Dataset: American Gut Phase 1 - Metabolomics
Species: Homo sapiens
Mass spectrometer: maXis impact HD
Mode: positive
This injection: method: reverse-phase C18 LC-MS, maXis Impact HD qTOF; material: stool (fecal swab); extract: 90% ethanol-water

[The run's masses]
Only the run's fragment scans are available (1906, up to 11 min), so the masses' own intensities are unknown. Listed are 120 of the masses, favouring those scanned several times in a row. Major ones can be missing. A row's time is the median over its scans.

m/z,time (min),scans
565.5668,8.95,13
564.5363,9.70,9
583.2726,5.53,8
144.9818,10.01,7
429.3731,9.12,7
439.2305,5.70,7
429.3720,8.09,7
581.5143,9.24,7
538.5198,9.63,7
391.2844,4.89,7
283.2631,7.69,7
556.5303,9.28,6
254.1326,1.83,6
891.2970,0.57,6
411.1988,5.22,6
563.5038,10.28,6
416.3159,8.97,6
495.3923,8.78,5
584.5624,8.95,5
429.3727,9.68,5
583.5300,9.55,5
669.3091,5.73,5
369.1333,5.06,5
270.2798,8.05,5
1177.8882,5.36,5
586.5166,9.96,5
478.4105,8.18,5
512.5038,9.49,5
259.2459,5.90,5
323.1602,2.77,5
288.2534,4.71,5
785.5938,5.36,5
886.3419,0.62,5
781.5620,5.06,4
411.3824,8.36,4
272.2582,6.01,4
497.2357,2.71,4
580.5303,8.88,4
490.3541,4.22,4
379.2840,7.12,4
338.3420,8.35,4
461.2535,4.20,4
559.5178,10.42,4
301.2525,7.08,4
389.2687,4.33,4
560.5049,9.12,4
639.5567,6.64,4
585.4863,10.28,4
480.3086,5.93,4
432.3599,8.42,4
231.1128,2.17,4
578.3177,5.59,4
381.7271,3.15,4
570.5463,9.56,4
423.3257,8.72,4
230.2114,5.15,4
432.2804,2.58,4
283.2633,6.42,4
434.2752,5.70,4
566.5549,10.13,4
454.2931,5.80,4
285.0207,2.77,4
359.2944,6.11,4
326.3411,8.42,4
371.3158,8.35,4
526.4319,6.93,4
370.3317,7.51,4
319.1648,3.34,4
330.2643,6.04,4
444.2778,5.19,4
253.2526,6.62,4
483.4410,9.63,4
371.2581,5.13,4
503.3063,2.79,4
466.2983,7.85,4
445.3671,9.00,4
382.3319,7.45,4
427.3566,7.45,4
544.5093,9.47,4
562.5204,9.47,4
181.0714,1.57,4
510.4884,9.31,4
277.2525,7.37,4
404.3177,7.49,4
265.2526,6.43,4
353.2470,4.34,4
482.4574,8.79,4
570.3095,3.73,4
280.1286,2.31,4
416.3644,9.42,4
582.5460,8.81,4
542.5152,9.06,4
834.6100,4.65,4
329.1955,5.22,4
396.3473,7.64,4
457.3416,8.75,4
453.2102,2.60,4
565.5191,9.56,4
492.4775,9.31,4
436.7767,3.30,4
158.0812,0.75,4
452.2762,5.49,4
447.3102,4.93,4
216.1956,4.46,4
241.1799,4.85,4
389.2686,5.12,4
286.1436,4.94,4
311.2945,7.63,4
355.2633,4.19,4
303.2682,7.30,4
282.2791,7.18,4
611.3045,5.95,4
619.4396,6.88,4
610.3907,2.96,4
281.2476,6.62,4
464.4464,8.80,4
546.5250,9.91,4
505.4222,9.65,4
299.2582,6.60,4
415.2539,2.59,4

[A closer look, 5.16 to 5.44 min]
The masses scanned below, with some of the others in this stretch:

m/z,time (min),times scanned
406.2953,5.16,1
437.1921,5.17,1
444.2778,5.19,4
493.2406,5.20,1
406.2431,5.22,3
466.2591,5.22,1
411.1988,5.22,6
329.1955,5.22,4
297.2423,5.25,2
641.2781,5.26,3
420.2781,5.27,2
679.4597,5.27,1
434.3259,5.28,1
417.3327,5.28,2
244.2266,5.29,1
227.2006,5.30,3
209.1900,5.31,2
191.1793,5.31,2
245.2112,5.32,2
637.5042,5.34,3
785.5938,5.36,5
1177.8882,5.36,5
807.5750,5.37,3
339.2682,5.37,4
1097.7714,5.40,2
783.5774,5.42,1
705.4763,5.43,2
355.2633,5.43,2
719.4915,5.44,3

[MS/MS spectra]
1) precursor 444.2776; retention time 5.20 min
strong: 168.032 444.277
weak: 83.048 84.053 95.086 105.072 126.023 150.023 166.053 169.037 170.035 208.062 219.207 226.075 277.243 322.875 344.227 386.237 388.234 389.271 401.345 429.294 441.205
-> Tentative composition C23H42NO5S+. This scan alone may not settle the call. Estimated probability 0.74.
Peak assignments: 444.277 = C23H42NO5S+ precursor; 168.032 = C4H10NO4S+; 166.053 = C5H12NO3S+

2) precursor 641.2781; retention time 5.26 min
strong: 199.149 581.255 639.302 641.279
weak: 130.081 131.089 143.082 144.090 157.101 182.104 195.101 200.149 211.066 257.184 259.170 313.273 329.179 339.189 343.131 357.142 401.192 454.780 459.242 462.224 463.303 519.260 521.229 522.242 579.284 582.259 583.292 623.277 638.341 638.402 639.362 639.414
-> Tentative composition C29H46NaO14+. This scan alone may not settle the call.

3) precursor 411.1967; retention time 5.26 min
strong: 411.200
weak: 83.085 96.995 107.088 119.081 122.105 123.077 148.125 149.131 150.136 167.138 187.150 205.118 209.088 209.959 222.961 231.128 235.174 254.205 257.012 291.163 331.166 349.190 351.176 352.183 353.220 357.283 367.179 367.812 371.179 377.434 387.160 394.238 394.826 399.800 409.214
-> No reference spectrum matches. Formula: undetermined. Mass differences fit C2H4O2 to 351.176. By mass alone: 119.081 C4H11N2O2+, 83.085 C6H11+.

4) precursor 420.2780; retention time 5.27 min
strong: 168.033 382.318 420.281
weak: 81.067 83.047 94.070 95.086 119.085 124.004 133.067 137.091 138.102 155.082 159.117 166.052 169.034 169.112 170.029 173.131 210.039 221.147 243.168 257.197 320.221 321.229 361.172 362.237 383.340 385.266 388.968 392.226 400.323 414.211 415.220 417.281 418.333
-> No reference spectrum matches. Formula: undetermined. By mass alone: 159.117 C12H15+, 155.082 C7H11N2O2+, 119.085 C9H11+, 95.086 C7H11+.

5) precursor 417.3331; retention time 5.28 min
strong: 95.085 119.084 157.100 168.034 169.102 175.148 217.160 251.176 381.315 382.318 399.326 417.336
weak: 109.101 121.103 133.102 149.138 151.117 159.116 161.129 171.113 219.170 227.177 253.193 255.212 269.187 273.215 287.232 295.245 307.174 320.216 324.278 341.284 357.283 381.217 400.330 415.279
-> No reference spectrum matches. Formula: undetermined. By mass alone: 171.113 C8H15N2O2+, 157.100 C12H13+, 109.101 C8H13+, 95.085 C7H11+.

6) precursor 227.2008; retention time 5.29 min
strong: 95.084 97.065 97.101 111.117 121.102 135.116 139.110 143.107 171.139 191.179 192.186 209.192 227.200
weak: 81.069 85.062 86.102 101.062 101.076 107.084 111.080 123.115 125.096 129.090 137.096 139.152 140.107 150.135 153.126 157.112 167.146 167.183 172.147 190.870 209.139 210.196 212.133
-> The ion is C14H27O2+. This scan alone may not settle the call.

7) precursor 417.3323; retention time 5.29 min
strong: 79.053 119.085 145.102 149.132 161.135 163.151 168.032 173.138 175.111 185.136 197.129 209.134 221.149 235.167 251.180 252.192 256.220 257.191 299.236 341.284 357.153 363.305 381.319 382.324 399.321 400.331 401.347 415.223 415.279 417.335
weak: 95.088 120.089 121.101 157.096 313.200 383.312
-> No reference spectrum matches. Formula: undetermined. Mass differences fit H2O to 399.321. By mass alone: 121.101 C9H13+, 119.085 C9H11+.

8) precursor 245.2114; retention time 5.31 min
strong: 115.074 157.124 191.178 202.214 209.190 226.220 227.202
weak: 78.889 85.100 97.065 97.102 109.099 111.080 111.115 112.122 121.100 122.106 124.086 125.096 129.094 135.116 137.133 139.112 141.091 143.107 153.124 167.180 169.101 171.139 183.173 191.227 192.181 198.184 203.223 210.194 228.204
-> The ion is C14H29O3+. This ion alone may not settle the call.

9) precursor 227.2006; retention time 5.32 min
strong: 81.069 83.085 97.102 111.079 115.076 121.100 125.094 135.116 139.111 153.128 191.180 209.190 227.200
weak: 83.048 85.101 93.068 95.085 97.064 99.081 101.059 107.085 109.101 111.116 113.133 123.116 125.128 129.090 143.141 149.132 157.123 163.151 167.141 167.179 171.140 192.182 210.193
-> The ion is C14H27O2+. Estimated probability 1.00. Class: Lactones.
Peak assignments: 227.200 = C14H27O2+ precursor; 209.190 = C14H25O+ (H2O lost); 167.179 = C12H23+ (C2H4O2 lost); 157.123 = C9H17O2+ (C5H10 lost); 153.128 = C10H17O+ (C4H10O lost); 149.132 = C11H17+; 139.111 = C9H15O+ (C5H12O lost); 129.090 = C7H13O2+ (C7H14 lost); 123.116 = C9H15+; 121.100 = C9H13+; 115.076 = C6H11O2+; 111.116 = C8H15+; 109.101 = C8H13+; 107.085 = C8H11+; 101.059 = C5H9O2+; 99.081 = C6H11O+; 97.102 = C7H13+; 97.064 = C6H9O+; 95.085 = C7H11+; 85.101 = C6H13+; 83.085 = C6H11+; 83.048 = C5H7O+; 81.069 = C6H9+

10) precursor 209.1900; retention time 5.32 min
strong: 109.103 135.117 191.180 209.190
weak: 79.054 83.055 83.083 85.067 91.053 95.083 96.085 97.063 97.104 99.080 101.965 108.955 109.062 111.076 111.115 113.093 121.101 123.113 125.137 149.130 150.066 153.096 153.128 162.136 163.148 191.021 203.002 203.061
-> C14H25O+; most likely C14H26O2 as [M+H-H2O]+. No structure assigned. This scan alone may not settle the call. Estimated probability 0.74.
Peak assignments: 209.190 = C14H25O+ precursor; 191.180 = C14H23+ (H2O lost); 163.148 = C12H19+ (C2H6O lost); 153.128 = C10H17O+ (C4H8 lost); 135.117 = C10H15+ (C4H10O lost); 121.101 = C9H13+ (C5H12O lost); 99.080 = C6H11O+; 79.054 = C6H7+

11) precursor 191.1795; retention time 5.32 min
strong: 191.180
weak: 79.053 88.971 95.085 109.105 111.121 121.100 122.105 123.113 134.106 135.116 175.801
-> Elutes with scan 10, and the two masses fit one molecule, C14H26O2, as [M+H-H2O]+ there and [M+H-2H2O]+ here. The ion is then C14H23+.

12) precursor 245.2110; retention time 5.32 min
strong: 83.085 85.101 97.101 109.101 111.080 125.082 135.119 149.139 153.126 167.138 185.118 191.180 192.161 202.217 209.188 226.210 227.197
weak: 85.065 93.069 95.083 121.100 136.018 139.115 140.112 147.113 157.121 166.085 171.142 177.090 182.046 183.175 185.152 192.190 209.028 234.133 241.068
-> C14H29O3+; most likely C14H28O3 as [M+H]+. No structure assigned.

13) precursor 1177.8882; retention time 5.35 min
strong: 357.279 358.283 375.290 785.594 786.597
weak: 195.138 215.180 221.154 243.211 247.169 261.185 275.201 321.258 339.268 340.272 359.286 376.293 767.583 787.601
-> Tentative composition C71H122N2O9P+. This scan alone may not settle the call. Estimated probability 0.78.
Peak assignments: 786.597 = C44H85NO8P+; 375.290 = C24H39O3+; 357.279 = C24H37O2+; 339.268 = C24H35O+

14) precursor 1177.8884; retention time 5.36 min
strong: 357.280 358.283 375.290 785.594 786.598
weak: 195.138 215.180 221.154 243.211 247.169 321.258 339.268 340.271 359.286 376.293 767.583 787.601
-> Tentative composition C71H122N2O9P+. This scan alone may not settle the call. Estimated probability 0.78.
Peak assignments: 786.598 = C44H85NO8P+; 375.290 = C24H39O3+; 357.280 = C24H37O2+; 339.268 = C24H35O+

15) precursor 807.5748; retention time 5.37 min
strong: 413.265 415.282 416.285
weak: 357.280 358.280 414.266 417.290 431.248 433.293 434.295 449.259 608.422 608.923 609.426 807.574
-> The ion is C48H80NaO8+. This scan alone may not settle the call. Estimated probability 0.95.
Peak assignments: 807.574 = C48H80NaO8+ precursor; 413.265 = C24H38NaO4+

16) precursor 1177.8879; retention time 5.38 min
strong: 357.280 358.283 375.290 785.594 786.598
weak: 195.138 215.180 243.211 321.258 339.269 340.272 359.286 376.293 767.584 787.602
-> Tentative composition C71H122N2O9P+. This scan alone may not settle the call. Estimated probability 0.78.
Peak assignments: 786.598 = C44H85NO8P+; 375.290 = C24H39O3+; 339.269 = C24H35O+

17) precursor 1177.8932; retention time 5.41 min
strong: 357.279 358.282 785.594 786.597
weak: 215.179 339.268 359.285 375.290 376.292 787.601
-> Tentative composition C71H122N2O9P+. This scan alone may not settle the call. Estimated probability 0.77.
Peak assignments: 786.597 = C44H85NO8P+; 375.290 = C24H39O3+; 357.279 = C24H37O2+; 339.268 = C24H35O+

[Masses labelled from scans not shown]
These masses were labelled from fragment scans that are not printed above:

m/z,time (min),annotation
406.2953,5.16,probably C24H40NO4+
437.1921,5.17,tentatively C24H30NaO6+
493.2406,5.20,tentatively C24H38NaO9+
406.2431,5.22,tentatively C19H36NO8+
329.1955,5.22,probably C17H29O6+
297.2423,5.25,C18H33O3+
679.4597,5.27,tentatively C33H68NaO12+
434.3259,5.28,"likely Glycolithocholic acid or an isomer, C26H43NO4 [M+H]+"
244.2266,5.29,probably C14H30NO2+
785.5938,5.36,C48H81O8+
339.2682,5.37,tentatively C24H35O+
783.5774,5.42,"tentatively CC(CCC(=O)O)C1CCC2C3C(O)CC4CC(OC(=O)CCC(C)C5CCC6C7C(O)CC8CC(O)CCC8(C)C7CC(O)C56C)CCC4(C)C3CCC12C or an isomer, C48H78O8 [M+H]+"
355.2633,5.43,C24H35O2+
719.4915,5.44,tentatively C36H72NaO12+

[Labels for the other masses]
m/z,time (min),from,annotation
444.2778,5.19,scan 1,tentatively C23H42NO5S+
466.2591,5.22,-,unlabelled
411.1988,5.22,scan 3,unlabelled
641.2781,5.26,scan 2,tentatively C29H46NaO14+
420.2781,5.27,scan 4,unlabelled
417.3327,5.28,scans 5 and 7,unlabelled
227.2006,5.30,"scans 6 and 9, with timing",probably [M+H-H2O]+ of the molecule that gives 245.2112 (C14H28O3)
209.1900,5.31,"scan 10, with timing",probably [M+H-2H2O]+ of the molecule that gives 245.2112 (C14H28O3)
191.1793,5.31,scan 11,probably C14H23+
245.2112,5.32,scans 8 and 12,probably C14H28O3 [M+H]+
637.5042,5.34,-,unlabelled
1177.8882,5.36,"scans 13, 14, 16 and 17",tentatively C71H122N2O9P+
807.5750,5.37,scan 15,probably C48H80NaO8+
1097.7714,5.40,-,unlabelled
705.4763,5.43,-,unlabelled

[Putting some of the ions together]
- At 5.32 min, 3 masses probably come from one molecule, C14H28O3: 245.2112 [M+H]+, 227.2006 [M+H-H2O]+ and 209.1900 [M+H-2H2O]+.